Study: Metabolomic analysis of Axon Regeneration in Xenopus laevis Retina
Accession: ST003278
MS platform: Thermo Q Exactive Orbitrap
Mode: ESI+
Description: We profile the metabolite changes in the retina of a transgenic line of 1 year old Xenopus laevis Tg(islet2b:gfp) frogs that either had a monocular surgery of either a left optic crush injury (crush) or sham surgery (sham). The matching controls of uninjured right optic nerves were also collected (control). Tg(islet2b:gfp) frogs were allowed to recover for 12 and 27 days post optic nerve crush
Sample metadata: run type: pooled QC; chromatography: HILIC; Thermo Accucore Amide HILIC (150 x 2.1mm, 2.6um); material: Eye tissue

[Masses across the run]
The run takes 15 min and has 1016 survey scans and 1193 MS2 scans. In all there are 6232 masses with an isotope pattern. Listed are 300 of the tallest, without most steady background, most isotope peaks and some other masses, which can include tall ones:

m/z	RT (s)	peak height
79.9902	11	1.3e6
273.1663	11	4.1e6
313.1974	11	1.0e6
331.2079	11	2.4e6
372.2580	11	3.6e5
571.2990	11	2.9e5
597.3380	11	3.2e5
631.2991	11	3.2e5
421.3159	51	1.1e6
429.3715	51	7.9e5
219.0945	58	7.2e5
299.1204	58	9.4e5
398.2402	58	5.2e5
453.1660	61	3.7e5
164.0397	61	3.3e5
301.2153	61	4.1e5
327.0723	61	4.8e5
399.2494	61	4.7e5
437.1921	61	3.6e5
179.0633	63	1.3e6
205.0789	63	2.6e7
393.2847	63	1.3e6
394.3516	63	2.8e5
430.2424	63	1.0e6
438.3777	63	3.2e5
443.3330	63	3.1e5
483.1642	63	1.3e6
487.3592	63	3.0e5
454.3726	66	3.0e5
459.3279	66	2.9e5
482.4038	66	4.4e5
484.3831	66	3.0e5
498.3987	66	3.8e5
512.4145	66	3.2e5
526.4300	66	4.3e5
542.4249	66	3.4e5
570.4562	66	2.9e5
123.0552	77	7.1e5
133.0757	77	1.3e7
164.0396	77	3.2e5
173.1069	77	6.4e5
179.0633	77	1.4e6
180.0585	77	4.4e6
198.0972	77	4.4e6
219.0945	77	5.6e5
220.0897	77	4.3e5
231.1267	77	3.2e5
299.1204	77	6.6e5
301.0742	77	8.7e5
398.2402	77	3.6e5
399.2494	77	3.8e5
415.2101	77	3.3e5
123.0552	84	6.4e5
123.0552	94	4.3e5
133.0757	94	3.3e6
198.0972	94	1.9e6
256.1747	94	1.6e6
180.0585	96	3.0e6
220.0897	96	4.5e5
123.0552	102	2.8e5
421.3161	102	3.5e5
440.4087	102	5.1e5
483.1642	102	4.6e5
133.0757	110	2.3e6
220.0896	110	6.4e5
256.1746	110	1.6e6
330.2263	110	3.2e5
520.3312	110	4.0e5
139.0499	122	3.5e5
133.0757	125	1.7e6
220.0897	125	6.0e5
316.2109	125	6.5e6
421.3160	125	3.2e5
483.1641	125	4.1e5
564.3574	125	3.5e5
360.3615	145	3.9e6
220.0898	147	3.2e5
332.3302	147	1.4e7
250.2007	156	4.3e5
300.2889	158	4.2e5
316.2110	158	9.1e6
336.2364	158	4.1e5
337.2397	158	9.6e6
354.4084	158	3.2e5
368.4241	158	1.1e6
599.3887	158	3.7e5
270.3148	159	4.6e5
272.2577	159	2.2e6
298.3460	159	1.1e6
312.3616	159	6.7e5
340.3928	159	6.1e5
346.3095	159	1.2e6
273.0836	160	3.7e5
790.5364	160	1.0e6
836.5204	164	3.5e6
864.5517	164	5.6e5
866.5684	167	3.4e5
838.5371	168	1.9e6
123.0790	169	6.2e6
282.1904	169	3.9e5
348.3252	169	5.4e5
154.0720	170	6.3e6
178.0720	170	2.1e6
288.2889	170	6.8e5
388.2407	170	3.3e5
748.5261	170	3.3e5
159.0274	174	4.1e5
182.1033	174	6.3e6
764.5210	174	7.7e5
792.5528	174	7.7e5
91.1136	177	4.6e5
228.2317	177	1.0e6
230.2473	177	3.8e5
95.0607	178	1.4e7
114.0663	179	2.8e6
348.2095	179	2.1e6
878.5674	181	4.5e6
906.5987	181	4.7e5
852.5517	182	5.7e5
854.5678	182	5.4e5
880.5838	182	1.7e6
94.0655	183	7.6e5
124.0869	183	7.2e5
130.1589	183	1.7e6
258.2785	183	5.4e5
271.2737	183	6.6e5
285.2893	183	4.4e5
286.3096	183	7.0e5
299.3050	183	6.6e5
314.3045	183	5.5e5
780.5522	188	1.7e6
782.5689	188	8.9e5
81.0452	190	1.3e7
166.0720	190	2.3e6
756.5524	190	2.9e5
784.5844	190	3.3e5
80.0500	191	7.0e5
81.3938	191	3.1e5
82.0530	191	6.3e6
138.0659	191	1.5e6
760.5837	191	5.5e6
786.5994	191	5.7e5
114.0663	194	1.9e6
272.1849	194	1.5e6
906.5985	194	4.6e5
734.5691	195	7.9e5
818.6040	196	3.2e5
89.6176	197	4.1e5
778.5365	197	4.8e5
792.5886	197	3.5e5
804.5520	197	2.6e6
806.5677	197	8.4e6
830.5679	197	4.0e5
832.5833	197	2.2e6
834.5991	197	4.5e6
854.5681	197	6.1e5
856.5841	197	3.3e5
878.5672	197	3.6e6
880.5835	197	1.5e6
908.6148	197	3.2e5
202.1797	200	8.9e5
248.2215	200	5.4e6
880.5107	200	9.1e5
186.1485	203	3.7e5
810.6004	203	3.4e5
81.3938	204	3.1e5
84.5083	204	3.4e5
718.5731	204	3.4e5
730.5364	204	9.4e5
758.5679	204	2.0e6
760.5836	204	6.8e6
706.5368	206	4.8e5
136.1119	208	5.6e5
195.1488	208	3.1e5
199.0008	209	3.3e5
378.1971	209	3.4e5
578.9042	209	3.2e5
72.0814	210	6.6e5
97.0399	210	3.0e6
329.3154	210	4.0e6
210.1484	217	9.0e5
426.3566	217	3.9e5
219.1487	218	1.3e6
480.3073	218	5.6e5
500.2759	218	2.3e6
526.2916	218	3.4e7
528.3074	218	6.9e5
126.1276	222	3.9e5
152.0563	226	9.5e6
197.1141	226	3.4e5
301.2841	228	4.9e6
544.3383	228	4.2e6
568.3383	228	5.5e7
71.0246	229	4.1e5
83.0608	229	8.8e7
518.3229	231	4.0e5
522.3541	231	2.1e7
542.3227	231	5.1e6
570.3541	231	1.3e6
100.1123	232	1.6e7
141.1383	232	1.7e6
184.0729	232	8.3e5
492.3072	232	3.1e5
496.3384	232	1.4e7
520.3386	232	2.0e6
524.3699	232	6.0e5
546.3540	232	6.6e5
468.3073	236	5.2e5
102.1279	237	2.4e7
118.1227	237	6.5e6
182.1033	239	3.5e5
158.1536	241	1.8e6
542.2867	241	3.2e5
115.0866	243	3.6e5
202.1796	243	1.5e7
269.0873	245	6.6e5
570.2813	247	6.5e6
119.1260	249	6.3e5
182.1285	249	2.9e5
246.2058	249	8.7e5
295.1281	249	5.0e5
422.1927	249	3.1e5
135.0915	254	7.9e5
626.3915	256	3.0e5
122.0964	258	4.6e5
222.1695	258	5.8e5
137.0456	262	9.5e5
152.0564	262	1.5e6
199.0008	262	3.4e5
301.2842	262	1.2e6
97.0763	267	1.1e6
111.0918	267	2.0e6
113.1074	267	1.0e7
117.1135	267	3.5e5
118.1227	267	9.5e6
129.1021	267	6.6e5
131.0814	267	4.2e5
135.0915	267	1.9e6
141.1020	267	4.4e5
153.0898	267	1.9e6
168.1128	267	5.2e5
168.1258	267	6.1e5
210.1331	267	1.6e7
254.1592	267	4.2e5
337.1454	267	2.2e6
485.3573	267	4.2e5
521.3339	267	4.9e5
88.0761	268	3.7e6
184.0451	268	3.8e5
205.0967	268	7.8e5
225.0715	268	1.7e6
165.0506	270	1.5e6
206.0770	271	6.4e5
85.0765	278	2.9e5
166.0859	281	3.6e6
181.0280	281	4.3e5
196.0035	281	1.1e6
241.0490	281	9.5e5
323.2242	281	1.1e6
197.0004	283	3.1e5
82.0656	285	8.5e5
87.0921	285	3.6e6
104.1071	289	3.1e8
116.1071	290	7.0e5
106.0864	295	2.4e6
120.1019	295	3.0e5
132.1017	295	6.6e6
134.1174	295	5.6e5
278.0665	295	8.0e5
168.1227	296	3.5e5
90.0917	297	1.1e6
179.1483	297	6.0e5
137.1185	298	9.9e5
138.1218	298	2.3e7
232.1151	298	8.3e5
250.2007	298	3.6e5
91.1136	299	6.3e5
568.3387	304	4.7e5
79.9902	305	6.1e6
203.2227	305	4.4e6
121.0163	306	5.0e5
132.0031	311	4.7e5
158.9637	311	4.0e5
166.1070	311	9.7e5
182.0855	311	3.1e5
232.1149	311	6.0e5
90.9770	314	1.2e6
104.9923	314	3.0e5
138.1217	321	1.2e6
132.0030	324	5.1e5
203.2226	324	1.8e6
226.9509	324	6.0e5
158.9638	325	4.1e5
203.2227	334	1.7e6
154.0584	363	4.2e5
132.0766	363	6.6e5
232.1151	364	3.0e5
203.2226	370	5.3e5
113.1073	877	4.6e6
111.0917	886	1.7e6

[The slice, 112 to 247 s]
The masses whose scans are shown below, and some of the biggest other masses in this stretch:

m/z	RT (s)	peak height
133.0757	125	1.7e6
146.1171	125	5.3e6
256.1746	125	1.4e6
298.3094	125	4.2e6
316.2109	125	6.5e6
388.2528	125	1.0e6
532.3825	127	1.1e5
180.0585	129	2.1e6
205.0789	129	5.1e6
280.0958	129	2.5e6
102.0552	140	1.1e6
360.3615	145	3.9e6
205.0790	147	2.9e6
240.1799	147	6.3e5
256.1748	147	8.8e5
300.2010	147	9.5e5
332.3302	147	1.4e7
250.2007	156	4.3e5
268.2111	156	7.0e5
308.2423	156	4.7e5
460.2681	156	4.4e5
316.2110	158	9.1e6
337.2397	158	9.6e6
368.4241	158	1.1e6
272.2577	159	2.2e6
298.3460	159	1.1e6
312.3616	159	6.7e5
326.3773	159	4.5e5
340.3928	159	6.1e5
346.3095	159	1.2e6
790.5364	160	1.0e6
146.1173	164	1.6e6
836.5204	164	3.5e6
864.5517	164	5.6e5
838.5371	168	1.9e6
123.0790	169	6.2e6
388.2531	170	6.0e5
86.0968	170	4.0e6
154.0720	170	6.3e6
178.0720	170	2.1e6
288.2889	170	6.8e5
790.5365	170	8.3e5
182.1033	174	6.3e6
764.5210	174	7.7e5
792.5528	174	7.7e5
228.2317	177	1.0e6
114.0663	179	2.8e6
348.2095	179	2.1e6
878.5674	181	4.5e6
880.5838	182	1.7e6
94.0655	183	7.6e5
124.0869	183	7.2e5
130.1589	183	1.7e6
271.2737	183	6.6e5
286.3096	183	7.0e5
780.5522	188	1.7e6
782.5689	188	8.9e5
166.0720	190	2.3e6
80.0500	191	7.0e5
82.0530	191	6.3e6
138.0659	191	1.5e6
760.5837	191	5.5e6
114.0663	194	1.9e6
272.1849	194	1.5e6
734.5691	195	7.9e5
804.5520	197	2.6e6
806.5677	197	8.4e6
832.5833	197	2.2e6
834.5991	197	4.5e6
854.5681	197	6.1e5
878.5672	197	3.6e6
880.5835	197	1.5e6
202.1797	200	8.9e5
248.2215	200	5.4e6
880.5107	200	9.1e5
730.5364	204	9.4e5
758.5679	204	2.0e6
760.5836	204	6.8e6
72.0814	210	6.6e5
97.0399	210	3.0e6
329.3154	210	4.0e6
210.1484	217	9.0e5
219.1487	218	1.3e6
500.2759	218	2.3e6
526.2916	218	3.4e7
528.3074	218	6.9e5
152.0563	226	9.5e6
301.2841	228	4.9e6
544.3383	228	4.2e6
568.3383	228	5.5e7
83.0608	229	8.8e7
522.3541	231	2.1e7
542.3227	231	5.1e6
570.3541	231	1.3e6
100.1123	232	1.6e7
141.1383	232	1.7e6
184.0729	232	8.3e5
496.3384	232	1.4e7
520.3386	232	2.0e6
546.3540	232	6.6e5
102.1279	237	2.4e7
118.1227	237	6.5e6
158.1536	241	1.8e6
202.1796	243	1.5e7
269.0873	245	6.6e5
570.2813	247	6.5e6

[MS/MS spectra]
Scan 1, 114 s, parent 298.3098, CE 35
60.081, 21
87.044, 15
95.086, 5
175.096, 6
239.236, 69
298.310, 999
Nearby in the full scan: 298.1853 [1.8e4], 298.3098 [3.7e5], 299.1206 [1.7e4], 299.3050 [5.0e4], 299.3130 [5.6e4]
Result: Composition C19H40NO+; not identified further.

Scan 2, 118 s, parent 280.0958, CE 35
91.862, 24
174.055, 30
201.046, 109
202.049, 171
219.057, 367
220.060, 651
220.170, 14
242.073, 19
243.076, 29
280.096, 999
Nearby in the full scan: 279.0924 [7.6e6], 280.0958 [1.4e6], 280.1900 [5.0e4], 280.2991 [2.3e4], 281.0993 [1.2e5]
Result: Probably not a sample metabolite as such: calcium adduct ion, CaC11H18N3O3+.

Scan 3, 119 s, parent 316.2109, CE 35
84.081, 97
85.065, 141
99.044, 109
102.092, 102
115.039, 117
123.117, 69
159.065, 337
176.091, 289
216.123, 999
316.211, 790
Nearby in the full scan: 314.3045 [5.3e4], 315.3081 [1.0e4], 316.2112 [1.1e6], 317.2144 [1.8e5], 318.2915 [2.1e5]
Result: [M+H]+ of C16H29NO5; best candidate, uncertain: COC(=O)CCC(=O)OCCN1C(C)(C)CC(O)CC1(C)C.
Assigned peaks: m/z 84.081 C5H10N+ | m/z 85.065 C5H9O+ | m/z 99.044 C5H7O2+ | m/z 102.092 C5H12NO+ | m/z 115.039 C5H7O3+ | m/z 123.117 C9H15+ | m/z 159.065 C7H11O4+ | m/z 176.091 C7H14NO4+ | m/z 216.123 C10H18NO4+ | m/z 316.211 C16H30NO5+ precursor
Chance of each structure for C16H29NO5 [M+H]+: COC(=O)CCC(=O)OCCN1C(C)(C)CC(O)CC1(C)C, p=0.66 | C=C(CC(=O)OC)OOCCN1C(C)(C)CC(O)CC1(C)C, p=0.06 | COC(=O)CCC(=O)OCCN1C(C)(C)CCC(O)C1(C)C, p=0.03 | something else, p=0.25

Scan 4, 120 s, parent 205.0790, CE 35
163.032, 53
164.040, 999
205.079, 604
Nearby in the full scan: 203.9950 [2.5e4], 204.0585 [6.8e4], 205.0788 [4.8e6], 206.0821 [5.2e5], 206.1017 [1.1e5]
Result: C11H13N2S+; most likely C11H12N2S as [M+H]+. No structure assigned.
Assigned peaks: m/z 163.032 C8H7N2S+ | m/z 164.040 C8H8N2S+• | m/z 205.079 C11H13N2S+ precursor
Chance of each structure for C11H12N2S [M+H]+: 1-methyl-2-prop-2-enylsulfanylbenzimidazole, C=CCSc1nc2ccccc2n1C, p=0.19 | something else, p=0.81

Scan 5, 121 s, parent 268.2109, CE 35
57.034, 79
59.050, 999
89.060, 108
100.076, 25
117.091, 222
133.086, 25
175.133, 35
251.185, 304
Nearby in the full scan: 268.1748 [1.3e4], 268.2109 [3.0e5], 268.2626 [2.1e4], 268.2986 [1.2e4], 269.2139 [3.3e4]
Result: C12H30NO5+; most likely C12H26O5 as [M+NH4]+. No structure assigned. Class: Organooxygen compounds.
Assigned peaks: m/z 57.034 C3H5O+ | m/z 59.050 C3H7O+ | m/z 89.060 C4H9O2+ | m/z 117.091 C6H13O2+
Chance of each structure for C12H26O5 [M+NH4]+: 3-[3-[3-(3-hydroxypropoxy)propoxy]propoxy]propan-1-ol, OCCCOCCCOCCCOCCCO, p=0.48 | Tetrapropylene glycol, CC(O)COC(C)COC(C)COC(C)CO, p=0.23 | something else, p=0.29

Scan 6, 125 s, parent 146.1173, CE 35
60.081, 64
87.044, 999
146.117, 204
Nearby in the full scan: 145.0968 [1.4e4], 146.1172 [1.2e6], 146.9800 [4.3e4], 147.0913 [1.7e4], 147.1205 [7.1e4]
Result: Composition C7H16NO2+; not identified further.
Assigned peaks: m/z 60.081 C3H10N+ | m/z 87.044 C4H7O2+ | m/z 146.117 C7H16NO2+ precursor
Chance of each structure for C7H16NO2 [M]+: Deoxycarnitine, C[N+](C)(C)CCCC(=O)O, p=0.41 | Acetylcholine, CC(=O)OCC[N+](C)(C)C, p=0.32 | something else, p=0.27

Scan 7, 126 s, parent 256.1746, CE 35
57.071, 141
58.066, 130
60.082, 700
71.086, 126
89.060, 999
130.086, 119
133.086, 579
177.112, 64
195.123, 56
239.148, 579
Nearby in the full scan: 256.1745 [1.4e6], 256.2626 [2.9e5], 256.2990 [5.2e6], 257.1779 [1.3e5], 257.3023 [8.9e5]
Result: Composition C10H26NO6+; not identified further. Class: Organooxygen compounds.
Assigned peaks: m/z 57.071 C4H9+ | m/z 71.086 C5H11+ | m/z 89.060 C4H9O2+ | m/z 133.086 C6H13O3+ | m/z 177.112 C8H17O4+ | m/z 195.123 C8H19O5+ | m/z 239.148 C10H23O6+

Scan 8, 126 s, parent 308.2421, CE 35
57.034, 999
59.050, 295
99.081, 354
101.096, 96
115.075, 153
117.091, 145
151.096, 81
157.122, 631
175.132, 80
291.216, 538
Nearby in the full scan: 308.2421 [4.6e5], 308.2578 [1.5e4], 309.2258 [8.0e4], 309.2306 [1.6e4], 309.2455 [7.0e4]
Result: C15H34NO5+; most likely C15H30O5 as [M+NH4]+. No structure assigned.
Assigned peaks: m/z 57.034 C3H5O+ | m/z 59.050 C3H7O+ | m/z 99.081 C6H11O+ | m/z 101.096 C6H13O+ | m/z 115.075 C6H11O2+ | m/z 117.091 C6H13O2+ | m/z 151.096 C6H15O4+ | m/z 157.122 C9H17O2+ | m/z 175.132 C9H19O3+
Chance of each structure for C15H30O5 [M+NH4]+: C=CCOCC(C)OCC(C)OCC(C)OCC(C)O, p=0.44 | 2-[2-[2-(2-prop-2-enoxypropoxy)propoxy]propoxy]propan-1-ol, C=CCOC(C)COC(C)COC(C)COC(C)CO, p=0.09 | CC1COC(C)COC(C)COC(C)COC(C)CO1 (in silico), p=0.03 | something else, p=0.44

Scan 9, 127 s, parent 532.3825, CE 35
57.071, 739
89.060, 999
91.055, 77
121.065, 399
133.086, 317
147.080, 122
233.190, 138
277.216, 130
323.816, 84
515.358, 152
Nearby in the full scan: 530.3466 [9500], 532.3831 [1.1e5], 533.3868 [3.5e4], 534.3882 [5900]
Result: [M+NH4]+ of C28H50O8; a weak lead is CC(C)(C)CC(C)(C)c1ccc(OCCOCCOCCOCCOCCOCCOCCO)cc1 or something close to it. Class: Benzene and substituted derivatives.
Assigned peaks: m/z 57.071 C4H9+ | m/z 91.055 C7H7+ | m/z 121.065 C8H9O+ | m/z 147.080 C10H11O+ | m/z 233.190 C16H25O+ | m/z 515.358 C28H51O8+
Chance of each structure for C28H50O8 [M+NH4]+: CC(C)(C)CC(C)(C)c1ccc(OCCOCCOCCOCCOCCOCCOCCO)cc1, p=0.43 | something else, p=0.57

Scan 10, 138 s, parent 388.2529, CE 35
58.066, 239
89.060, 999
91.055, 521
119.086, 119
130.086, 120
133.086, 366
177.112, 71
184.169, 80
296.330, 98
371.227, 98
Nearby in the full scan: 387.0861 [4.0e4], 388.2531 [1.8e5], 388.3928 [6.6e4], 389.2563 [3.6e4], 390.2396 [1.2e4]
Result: Composition C16H38NO9+; not identified further. Class: Organooxygen compounds.
Assigned peaks: m/z 89.060 C4H9O2+ | m/z 91.055 C7H7+ | m/z 119.086 C9H11+ | m/z 133.086 C6H13O3+ | m/z 177.112 C8H17O4+ | m/z 184.169 C11H22NO+

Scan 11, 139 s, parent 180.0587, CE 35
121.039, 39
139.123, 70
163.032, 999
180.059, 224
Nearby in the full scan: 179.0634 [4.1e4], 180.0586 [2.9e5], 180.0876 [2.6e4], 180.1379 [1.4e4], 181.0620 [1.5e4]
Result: Composition C8H10N3S+; not identified further.
Assigned peaks: m/z 163.032 C8H7N2S+ | m/z 180.059 C8H10N3S+ precursor

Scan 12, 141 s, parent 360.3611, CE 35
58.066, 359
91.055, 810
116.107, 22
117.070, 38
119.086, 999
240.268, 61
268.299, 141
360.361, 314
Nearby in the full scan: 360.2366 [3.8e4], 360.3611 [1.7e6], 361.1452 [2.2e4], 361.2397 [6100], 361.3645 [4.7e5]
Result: C25H46N+; most likely C25H46N as [M]+. No structure assigned. Class: Benzene and substituted derivatives.
Assigned peaks: m/z 58.066 C3H8N+ | m/z 91.055 C7H7+ | m/z 119.086 C9H11+ | m/z 240.268 C16H34N+ | m/z 360.361 C25H46N+ precursor
Chance of each structure for C25H46N [M]+: (4-ethylphenyl)methyl-dimethyl-tetradecylazanium, CCCCCCCCCCCCCC[N+](C)(C)Cc1ccc(CC)cc1, p=0.49 | Cetalkonium, CCCCCCCCCCCCCCCC[N+](C)(C)Cc1ccccc1, p=0.13 | something else, p=0.38

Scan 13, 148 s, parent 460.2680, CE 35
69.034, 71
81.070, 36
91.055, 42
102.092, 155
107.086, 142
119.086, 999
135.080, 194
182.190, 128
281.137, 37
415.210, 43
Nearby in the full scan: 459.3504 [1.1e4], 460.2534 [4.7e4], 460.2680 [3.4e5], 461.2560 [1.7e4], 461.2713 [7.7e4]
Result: Formula candidates: C26H38NO6+ 0.71. If C26H38NO6+: fragment formulas: 182.190 C12H24N+, 135.080 C9H11O+, 119.086 C9H11+, 107.086 C8H11+, 102.092 C5H12NO+, 91.055 C7H7+, 69.034 C4H5O+. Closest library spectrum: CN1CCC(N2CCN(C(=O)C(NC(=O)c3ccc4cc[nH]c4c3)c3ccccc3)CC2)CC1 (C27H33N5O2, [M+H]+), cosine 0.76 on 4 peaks; too weak to name it.

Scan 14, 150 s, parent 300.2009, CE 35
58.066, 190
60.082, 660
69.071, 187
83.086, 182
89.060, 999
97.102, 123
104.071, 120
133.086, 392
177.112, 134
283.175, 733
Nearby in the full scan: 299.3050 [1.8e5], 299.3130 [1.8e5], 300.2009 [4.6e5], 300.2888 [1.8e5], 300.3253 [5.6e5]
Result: Best ion formula, uncertain: C12H30NO7+. The spectrum may be mixed.
Assigned peaks: m/z 58.066 C3H8N+ | m/z 60.082 C3H10N+ | m/z 69.071 C5H9+ | m/z 83.086 C6H11+ | m/z 89.060 C4H9O2+ | m/z 97.102 C7H13+ | m/z 104.071 C4H10NO2+ | m/z 133.086 C6H13O3+
Chance of each structure for C12H26O7 [M+NH4]+: Hexaethylene glycol, OCCOCCOCCOCCOCCOCCO, p=0.26 | something else, p=0.74

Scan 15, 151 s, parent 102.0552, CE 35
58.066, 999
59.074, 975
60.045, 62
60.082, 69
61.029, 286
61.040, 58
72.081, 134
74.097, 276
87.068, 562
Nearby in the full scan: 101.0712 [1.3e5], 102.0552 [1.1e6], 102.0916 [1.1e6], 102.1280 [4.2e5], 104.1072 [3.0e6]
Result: Precursor loses CO2 to 58.066. The spectrum may be mixed.

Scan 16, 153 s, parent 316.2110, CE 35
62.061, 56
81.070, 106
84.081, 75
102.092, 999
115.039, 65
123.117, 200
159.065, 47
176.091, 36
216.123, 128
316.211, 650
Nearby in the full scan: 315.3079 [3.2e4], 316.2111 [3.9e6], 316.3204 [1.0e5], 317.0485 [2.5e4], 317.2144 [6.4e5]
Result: C16H30NO5+; most likely C16H29NO5 as [M+H]+. No structure assigned. Class: Fatty Acyls.
Assigned peaks: m/z 62.061 C2H8NO+ | m/z 81.070 C6H9+ | m/z 84.081 C5H10N+ | m/z 102.092 C5H12NO+ | m/z 115.039 C5H7O3+ | m/z 123.117 C9H15+ | m/z 159.065 C7H11O4+ | m/z 216.123 C10H18NO4+ | m/z 316.211 C16H30NO5+ precursor
Chance of each structure for C16H29NO5 [M+H]+: COC(=O)CCC(=O)OCCN1C(C)(C)CC(O)CC1(C)C, p=0.11 | CC1(C)CC(OC(=O)CCCC(=O)O)CC(C)(C)N1CCO (in silico), p=0.03 | COC(=O)CCC(=O)OC1CC(C)(C)N(CCO)C(C)(C)C1 (in silico), p=0.03 | something else, p=0.83

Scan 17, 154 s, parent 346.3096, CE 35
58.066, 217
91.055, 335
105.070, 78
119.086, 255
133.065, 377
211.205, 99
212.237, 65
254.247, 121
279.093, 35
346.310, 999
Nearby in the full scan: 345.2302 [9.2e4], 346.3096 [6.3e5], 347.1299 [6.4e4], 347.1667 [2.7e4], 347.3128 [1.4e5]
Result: Composition C23H40NO+; not identified further. Class: Benzene and substituted derivatives.
Assigned peaks: m/z 58.066 C3H8N+ | m/z 91.055 C7H7+ | m/z 105.070 C8H9+ | m/z 119.086 C9H11+ | m/z 133.065 C9H9O+ | m/z 211.205 C14H27O+ | m/z 212.237 C14H30N+ | m/z 254.247 C16H32NO+ | m/z 346.310 C23H40NO+ precursor
Chance of each structure for C23H40NO [M]+: CCCCCCCCCCCC(=O)CC[N+](C)(C)Cc1ccccc1 (in silico), p=0.19 | something else, p=0.81

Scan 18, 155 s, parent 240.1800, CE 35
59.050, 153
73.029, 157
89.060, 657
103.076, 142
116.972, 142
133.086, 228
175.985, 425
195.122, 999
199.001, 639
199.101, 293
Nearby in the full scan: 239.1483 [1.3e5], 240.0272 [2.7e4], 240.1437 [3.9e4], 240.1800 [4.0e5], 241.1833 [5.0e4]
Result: C10H26NO5+; most likely C10H22O5 as [M+NH4]+. No structure assigned. Class: Organooxygen compounds.
Assigned peaks: m/z 59.050 C3H7O+ | m/z 73.029 C3H5O2+ | m/z 89.060 C4H9O2+ | m/z 103.076 C5H11O2+ | m/z 195.122 C8H19O5+
Chance of each structure for C10H22O5 [M+NH4]+: Tetraglyme, COCCOCCOCCOCCOC, p=0.29 | 3,6,9,12-Tetraoxatetradecan-1-ol, CCOCCOCCOCCOCCO, p=0.04 | something else, p=0.67

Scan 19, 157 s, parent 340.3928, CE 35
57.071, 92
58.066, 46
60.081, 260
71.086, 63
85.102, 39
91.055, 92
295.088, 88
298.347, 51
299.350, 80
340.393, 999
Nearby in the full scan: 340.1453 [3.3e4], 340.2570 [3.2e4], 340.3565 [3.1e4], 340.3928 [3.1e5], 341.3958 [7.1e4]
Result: Best ion formula, uncertain: C23H50N+.
Assigned peaks: m/z 57.071 C4H9+ | m/z 58.066 C3H8N+ | m/z 60.081 C3H10N+ | m/z 71.086 C5H11+ | m/z 85.102 C6H13+ | m/z 298.347 C20H44N+ | m/z 340.393 C23H50N+ precursor
Chance of each structure for C23H50N [M]+: Eicosyltrimethylammonium, CCCCCCCCCCCCCCCCCCCC[N+](C)(C)C, p=0.13 | something else, p=0.87

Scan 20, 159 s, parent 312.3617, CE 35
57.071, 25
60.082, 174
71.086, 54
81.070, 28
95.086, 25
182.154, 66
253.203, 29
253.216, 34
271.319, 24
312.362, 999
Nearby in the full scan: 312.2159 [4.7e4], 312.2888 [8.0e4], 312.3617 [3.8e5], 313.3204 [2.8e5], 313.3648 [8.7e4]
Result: [M]+ of C21H46N; a weak lead is trimethyl(octadecyl)azanium, CCCCCCCCCCCCCCCCCC[N+](C)(C)C or something close to it.

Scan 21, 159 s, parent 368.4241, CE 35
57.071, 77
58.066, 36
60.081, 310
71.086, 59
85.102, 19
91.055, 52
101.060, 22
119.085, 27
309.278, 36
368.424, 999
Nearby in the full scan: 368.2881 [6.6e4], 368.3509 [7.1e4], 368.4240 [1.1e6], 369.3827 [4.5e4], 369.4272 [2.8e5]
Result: Likely docosyl(trimethyl)azanium, CCCCCCCCCCCCCCCCCCCCCC[N+](C)(C)C or a close isomer (C25H54N, [M]+). Class: Organonitrogen compounds.
Assigned peaks: m/z 57.071 C4H9+ | m/z 58.066 C3H8N+ | m/z 60.081 C3H10N+ | m/z 71.086 C5H11+ | m/z 85.102 C6H13+ | m/z 368.424 C25H54N+ precursor

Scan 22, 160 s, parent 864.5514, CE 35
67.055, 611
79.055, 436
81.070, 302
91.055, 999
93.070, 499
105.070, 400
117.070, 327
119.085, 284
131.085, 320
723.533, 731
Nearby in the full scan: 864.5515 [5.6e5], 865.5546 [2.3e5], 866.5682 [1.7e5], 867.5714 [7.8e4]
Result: [M+H]+ of PE 46:12, C51H78NO8P (rule-based lipid annotation).
Assigned peaks: m/z 67.055 C5H7+ | m/z 79.055 C6H7+ | m/z 81.070 C6H9+ | m/z 91.055 C7H7+ | m/z 93.070 C7H9+ | m/z 105.070 C8H9+ | m/z 117.070 C9H9+ | m/z 119.085 C9H11+ | m/z 131.085 C10H11+

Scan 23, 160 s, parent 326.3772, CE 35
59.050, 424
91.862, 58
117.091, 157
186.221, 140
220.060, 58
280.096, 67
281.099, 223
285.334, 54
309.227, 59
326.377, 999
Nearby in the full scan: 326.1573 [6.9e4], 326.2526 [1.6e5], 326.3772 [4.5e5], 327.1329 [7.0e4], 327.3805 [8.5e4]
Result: Best ion formula, uncertain: C22H48N+.

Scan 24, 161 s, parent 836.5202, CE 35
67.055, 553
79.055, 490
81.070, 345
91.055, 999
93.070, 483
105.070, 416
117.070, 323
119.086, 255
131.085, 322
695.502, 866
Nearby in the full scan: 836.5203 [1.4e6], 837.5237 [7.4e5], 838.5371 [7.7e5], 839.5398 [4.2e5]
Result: Level 3: PE 44:12 | C49H74NO8P | [M+H]+.
Assigned peaks: m/z 67.055 C5H7+ | m/z 79.055 C6H7+ | m/z 81.070 C6H9+ | m/z 91.055 C7H7+ | m/z 93.070 C7H9+ | m/z 105.070 C8H9+ | m/z 117.070 C9H9+ | m/z 119.086 C9H11+ | m/z 131.085 C10H11+

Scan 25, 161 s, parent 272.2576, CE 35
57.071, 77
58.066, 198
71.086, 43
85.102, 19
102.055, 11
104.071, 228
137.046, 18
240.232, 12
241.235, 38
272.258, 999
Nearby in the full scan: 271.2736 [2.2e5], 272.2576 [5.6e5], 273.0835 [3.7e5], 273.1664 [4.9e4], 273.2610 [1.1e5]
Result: Likely 2-(Dodecyldimethylammonio)acetate, CCCCCCCCCCCC[N+](C)(C)CC(=O)[O-] or a close isomer (C16H33NO2, [M+H]+). Class: Carboxylic acids and derivatives.
Assigned peaks: m/z 57.071 C4H9+ | m/z 58.066 C3H8N+ | m/z 71.086 C5H11+ | m/z 85.102 C6H13+ | m/z 102.055 C4H8NO2+ | m/z 104.071 C4H10NO2+ | m/z 240.232 C15H30NO+ | m/z 272.258 C16H34NO2+ precursor

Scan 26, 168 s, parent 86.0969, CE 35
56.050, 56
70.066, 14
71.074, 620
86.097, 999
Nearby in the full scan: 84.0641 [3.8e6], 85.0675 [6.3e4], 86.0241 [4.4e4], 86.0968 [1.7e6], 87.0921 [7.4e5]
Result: Best ion formula, uncertain: C5H12N+.
Assigned peaks: m/z 56.050 C3H6N+ | m/z 86.097 C5H12N+ precursor
Chance of each structure: n,n,n-trimethylethenaminium, C=C[N+](C)(C)C as [M]+, p=0.17 | diethyl(methanidylidene)azanium, [CH-]=[N+](CC)CC as [M+H]+, p=0.07 | N-ethenyl-N-methylethanamine, C=CN(C)CC as [M+H]+, p=0.03 | something else, p=0.73

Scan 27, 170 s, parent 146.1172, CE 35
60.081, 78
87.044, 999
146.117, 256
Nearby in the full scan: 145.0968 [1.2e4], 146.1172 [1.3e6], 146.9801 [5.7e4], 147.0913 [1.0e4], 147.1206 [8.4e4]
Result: [M]+ of C7H16NO2; a weak lead is Acetylcholine, CC(=O)OCC[N+](C)(C)C or something close to it. Class: Organonitrogen compounds.
Assigned peaks: m/z 60.081 C3H10N+ | m/z 87.044 C4H7O2+ | m/z 146.117 C7H16NO2+ precursor
Chance of each structure for C7H16NO2 [M]+: Acetylcholine, CC(=O)OCC[N+](C)(C)C, p=0.36 | Deoxycarnitine, C[N+](C)(C)CCCC(=O)O, p=0.05 | something else, p=0.59

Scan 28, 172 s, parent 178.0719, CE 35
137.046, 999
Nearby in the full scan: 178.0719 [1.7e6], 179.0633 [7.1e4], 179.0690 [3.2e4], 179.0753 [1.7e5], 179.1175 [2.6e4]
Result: Best ion formula, uncertain: C7H8N5O+. This scan alone may not settle the call.
Assigned peaks: m/z 137.046 C5H5N4O+

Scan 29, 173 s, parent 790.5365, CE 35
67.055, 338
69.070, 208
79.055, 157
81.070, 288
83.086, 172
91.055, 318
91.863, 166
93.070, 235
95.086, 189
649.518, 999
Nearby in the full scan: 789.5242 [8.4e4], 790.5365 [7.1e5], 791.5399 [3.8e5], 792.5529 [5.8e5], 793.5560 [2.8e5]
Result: [M+H]+ of PE 40:7, C45H76NO8P (rule-based lipid annotation).
Assigned peaks: m/z 67.055 C5H7+ | m/z 69.070 C5H9+ | m/z 79.055 C6H7+ | m/z 81.070 C6H9+ | m/z 83.086 C6H11+ | m/z 91.055 C7H7+ | m/z 93.070 C7H9+ | m/z 95.086 C7H11+

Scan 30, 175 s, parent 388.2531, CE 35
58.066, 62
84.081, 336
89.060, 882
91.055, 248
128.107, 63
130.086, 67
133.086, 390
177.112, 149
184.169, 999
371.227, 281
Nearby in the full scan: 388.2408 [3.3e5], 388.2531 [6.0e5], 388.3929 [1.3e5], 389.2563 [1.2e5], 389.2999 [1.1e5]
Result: Composition C16H38NO9+; not identified further. Class: Organooxygen compounds.
Assigned peaks: m/z 89.060 C4H9O2+ | m/z 91.055 C7H7+ | m/z 133.086 C6H13O3+ | m/z 177.112 C8H17O4+ | m/z 184.169 C11H22NO+

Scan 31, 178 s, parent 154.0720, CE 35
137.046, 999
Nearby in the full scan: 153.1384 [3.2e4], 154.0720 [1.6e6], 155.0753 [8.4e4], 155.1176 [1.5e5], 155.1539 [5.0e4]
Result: Composition C5H8N5O+; not identified further.
Assigned peaks: m/z 137.046 C5H5N4O+
Chance of each structure: 2-amino-1,2,3,8-tetrahydropurin-6-one, NC1NC(=O)C2=NCN=C2N1 as [M+H]+, p=0.13 | Hypoxanthine, Oc1ncnc2nc[nH]c12 as [M+NH4]+, p=0.07 | something else, p=0.80

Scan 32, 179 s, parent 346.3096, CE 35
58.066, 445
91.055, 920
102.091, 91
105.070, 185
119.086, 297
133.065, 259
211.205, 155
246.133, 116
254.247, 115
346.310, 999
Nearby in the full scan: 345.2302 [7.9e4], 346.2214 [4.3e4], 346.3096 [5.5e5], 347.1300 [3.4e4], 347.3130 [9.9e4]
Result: Composition C23H40NO+; not identified further. Class: Benzene and substituted derivatives.
Assigned peaks: m/z 58.066 C3H8N+ | m/z 91.055 C7H7+ | m/z 102.091 C5H12NO+ | m/z 105.070 C8H9+ | m/z 119.086 C9H11+ | m/z 133.065 C9H9O+ | m/z 254.247 C16H32NO+ | m/z 346.310 C23H40NO+ precursor
Chance of each structure for C23H40NO [M]+: CCCCCCCCCCCC(=O)CC[N+](C)(C)Cc1ccccc1 (in silico), p=0.19 | something else, p=0.81

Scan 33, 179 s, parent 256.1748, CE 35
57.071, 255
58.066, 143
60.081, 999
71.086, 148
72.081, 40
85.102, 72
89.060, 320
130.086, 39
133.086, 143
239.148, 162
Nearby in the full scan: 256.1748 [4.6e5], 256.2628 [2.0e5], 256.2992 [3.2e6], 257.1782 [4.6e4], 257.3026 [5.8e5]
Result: Composition C10H26NO6+; not identified further. Class: Organooxygen compounds.
Assigned peaks: m/z 57.071 C4H9+ | m/z 71.086 C5H11+ | m/z 85.102 C6H13+ | m/z 89.060 C4H9O2+ | m/z 133.086 C6H13O3+

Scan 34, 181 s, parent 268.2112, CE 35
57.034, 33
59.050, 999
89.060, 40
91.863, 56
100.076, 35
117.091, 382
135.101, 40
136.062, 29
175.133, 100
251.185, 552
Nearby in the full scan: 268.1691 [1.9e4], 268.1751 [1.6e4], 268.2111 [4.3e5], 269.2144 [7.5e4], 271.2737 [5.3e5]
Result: C12H30NO5+; most likely C12H26O5 as [M+NH4]+. No structure assigned. Class: Organooxygen compounds.
Assigned peaks: m/z 59.050 C3H7O+ | m/z 117.091 C6H13O2+ | m/z 175.133 C9H19O3+
Chance of each structure for C12H26O5 [M+NH4]+: 3-[3-[3-(3-hydroxypropoxy)propoxy]propoxy]propan-1-ol, OCCCOCCCOCCCOCCCO, p=0.48 | Tetrapropylene glycol, CC(O)COC(C)COC(C)COC(C)CO, p=0.23 | something else, p=0.29

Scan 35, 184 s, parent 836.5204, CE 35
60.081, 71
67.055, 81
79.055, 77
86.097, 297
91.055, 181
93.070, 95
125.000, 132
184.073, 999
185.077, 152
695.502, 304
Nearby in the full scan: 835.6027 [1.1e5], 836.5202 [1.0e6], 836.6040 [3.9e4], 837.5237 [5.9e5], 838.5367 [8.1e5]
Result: Composition C49H75NO8P+; not identified further. Class: Glycerophospholipids. This scan alone may not settle the call.
Assigned peaks: m/z 60.081 C3H10N+ | m/z 67.055 C5H7+ | m/z 79.055 C6H7+ | m/z 86.097 C5H12N+ | m/z 91.055 C7H7+ | m/z 93.070 C7H9+ | m/z 125.000 C2H6O4P+ | m/z 184.073 C5H15NO4P+

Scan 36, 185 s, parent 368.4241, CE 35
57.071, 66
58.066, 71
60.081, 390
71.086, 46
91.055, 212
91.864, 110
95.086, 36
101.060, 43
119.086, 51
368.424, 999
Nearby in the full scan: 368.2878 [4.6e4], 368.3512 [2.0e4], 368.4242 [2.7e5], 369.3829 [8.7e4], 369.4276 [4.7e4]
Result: C25H54N+; most likely C25H54N as [M]+. No structure assigned. Class: Organonitrogen compounds.
Assigned peaks: m/z 57.071 C4H9+ | m/z 58.066 C3H8N+ | m/z 60.081 C3H10N+ | m/z 71.086 C5H11+ | m/z 368.424 C25H54N+ precursor
Chance of each structure for C25H54N [M]+: docosyl(trimethyl)azanium, CCCCCCCCCCCCCCCCCCCCCC[N+](C)(C)C, p=0.39 | something else, p=0.61

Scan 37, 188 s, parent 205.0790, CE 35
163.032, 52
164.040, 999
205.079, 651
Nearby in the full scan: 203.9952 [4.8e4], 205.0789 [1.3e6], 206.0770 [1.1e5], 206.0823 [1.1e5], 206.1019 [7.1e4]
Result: Composition C11H13N2S+; not identified further.
Assigned peaks: m/z 163.032 C8H7N2S+ | m/z 164.040 C8H8N2S+• | m/z 205.079 C11H13N2S+ precursor

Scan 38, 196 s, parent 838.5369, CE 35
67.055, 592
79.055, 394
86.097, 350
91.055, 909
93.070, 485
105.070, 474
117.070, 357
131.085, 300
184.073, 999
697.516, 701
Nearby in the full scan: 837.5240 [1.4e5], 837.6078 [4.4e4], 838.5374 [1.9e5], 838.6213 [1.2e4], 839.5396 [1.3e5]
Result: Composition C49H77NO8P+; not identified further. Class: Glycerophospholipids.
Assigned peaks: m/z 67.055 C5H7+ | m/z 79.055 C6H7+ | m/z 86.097 C5H12N+ | m/z 91.055 C7H7+ | m/z 93.070 C7H9+ | m/z 105.070 C8H9+ | m/z 117.070 C9H9+ | m/z 131.085 C10H11+ | m/z 184.073 C5H15NO4P+

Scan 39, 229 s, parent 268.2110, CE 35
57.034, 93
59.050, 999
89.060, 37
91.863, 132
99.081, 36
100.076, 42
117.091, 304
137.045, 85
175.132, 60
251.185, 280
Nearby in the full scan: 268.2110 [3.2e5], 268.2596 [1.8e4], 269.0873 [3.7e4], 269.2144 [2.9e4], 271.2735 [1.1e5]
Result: C12H30NO5+; most likely C12H26O5 as [M+NH4]+. No structure assigned. Class: Organooxygen compounds.
Assigned peaks: m/z 57.034 C3H5O+ | m/z 59.050 C3H7O+ | m/z 117.091 C6H13O2+ | m/z 137.045 C4H9O5+ | m/z 175.132 C9H19O3+
Chance of each structure for C12H26O5 [M+NH4]+: 3-[3-[3-(3-hydroxypropoxy)propoxy]propoxy]propan-1-ol, OCCCOCCCOCCCOCCCO, p=0.48 | Tetrapropylene glycol, CC(O)COC(C)COC(C)COC(C)CO, p=0.23 | something else, p=0.29

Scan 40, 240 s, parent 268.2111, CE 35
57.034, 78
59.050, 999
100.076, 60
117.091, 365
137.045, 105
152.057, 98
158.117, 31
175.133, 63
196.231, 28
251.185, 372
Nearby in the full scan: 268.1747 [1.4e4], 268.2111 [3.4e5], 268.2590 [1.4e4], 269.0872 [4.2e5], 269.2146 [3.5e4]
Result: C12H30NO5+; most likely C12H26O5 as [M+NH4]+. No structure assigned. Class: Organooxygen compounds.
Assigned peaks: m/z 57.034 C3H5O+ | m/z 59.050 C3H7O+ | m/z 117.091 C6H13O2+ | m/z 137.045 C4H9O5+ | m/z 175.133 C9H19O3+
Chance of each structure for C12H26O5 [M+NH4]+: 3-[3-[3-(3-hydroxypropoxy)propoxy]propoxy]propan-1-ol, OCCCOCCCOCCCOCCCO, p=0.48 | Tetrapropylene glycol, CC(O)COC(C)COC(C)COC(C)CO, p=0.23 | something else, p=0.29

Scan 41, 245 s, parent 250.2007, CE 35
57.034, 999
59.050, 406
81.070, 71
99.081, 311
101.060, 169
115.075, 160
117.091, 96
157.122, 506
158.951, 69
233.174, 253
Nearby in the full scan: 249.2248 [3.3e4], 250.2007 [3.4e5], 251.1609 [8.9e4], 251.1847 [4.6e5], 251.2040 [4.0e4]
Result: C12H28NO4+; most likely C12H24O4 as [M+NH4]+. No structure assigned.
Assigned peaks: m/z 57.034 C3H5O+ | m/z 59.050 C3H7O+ | m/z 81.070 C6H9+ | m/z 99.081 C6H11O+ | m/z 101.060 C5H9O2+ | m/z 115.075 C6H11O2+ | m/z 117.091 C6H13O2+ | m/z 157.122 C9H17O2+

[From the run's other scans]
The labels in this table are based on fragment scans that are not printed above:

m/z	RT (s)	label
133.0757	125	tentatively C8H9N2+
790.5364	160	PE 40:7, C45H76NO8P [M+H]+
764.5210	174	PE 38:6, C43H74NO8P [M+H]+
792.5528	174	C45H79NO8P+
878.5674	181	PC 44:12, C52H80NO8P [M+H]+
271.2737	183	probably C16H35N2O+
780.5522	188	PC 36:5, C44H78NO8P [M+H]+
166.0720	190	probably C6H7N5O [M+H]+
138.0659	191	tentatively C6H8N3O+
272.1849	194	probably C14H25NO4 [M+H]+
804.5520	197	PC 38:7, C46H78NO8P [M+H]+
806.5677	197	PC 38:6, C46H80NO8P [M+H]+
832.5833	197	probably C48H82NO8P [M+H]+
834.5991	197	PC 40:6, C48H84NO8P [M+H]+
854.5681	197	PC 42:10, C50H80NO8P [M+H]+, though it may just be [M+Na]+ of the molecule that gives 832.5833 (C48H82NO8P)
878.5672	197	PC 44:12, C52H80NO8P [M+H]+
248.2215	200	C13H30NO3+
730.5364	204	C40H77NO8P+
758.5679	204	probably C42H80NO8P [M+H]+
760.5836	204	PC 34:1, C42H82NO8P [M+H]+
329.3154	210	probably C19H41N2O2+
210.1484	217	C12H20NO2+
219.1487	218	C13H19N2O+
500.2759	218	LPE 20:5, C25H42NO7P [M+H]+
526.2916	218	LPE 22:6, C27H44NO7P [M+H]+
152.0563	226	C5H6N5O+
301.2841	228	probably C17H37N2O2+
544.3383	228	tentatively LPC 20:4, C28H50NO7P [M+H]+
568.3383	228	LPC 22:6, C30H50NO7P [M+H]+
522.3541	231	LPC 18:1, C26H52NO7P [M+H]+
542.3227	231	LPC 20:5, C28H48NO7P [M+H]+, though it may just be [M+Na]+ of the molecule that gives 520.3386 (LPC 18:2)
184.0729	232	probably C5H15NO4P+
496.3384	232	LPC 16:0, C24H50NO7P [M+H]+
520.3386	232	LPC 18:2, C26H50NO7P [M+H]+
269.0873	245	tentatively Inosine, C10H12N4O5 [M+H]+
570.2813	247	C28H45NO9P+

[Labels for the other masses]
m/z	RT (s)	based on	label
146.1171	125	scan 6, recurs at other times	C7H16NO2+ (perhaps background, or a peak's tail)
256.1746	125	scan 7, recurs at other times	C10H26NO6+ (perhaps background, or a peak's tail)
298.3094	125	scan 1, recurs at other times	probably C19H40NO+ (perhaps background, or a peak's tail)
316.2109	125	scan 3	tentatively COC(=O)CCC(=O)OCCN1C(C)(C)CC(O)CC1(C)C, C16H29NO5 [M+H]+, usually a lab contaminant
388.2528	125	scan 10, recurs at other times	C16H38NO9+ (perhaps background, or a peak's tail)
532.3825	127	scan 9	tentatively CC(C)(C)CC(C)(C)c1ccc(OCCOCCOCCOCCOCCOCCOCCO)cc1 or an isomer, C28H50O8 [M+NH4]+, usually a lab contaminant
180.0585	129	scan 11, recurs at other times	C8H10N3S+ (perhaps background, or a peak's tail)
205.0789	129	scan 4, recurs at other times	probably C11H12N2S [M+H]+ (perhaps background, or a peak's tail)
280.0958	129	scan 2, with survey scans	probably an isotope peak of 279.0925
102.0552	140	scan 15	unassigned
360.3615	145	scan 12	probably C25H46N [M]+
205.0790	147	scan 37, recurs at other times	C11H13N2S+ (perhaps background, or a peak's tail)
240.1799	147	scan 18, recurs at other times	probably C10H22O5 [M+NH4]+ (perhaps background, or a peak's tail)
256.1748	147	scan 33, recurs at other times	C10H26NO6+ (perhaps background, or a peak's tail)
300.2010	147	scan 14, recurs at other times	tentatively C12H30NO7+ (the spectrum may be mixed) (perhaps background, or a peak's tail)
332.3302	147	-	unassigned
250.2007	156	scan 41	probably C12H24O4 [M+NH4]+
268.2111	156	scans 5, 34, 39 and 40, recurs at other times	probably C12H26O5 [M+NH4]+ (perhaps background, or a peak's tail)
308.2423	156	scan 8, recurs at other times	probably C15H30O5 [M+NH4]+ (perhaps background, or a peak's tail)
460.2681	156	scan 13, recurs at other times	unassigned (perhaps background, or a peak's tail)
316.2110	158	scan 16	probably C16H29NO5 [M+H]+
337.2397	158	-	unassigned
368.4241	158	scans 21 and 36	likely docosyl(trimethyl)azanium or an isomer, C25H54N [M]+, usually a lab contaminant
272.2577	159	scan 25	likely 2-(Dodecyldimethylammonio)acetate or an isomer, C16H33NO2 [M+H]+, usually a lab contaminant
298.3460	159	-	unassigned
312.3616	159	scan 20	tentatively trimethyl(octadecyl)azanium or an isomer, C21H46N [M]+, usually a lab contaminant
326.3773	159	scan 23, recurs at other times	tentatively C22H48N+ (perhaps background, or a peak's tail)
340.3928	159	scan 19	tentatively C23H50N+
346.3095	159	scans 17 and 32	C23H40NO+
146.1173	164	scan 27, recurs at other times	tentatively Acetylcholine or an isomer, C7H16NO2 [M]+ (perhaps background, or a peak's tail)
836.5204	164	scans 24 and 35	PE 44:12, C49H74NO8P [M+H]+
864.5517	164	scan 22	PE 46:12, C51H78NO8P [M+H]+
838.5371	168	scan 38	C49H77NO8P+
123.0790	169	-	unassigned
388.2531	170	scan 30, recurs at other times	C16H38NO9+ (perhaps background, or a peak's tail)
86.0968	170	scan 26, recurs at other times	tentatively C5H12N+ (perhaps background, or a peak's tail)
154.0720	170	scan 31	C5H8N5O+
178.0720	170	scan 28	tentatively C7H8N5O+
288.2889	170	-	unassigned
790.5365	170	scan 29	PE 40:7, C45H76NO8P [M+H]+
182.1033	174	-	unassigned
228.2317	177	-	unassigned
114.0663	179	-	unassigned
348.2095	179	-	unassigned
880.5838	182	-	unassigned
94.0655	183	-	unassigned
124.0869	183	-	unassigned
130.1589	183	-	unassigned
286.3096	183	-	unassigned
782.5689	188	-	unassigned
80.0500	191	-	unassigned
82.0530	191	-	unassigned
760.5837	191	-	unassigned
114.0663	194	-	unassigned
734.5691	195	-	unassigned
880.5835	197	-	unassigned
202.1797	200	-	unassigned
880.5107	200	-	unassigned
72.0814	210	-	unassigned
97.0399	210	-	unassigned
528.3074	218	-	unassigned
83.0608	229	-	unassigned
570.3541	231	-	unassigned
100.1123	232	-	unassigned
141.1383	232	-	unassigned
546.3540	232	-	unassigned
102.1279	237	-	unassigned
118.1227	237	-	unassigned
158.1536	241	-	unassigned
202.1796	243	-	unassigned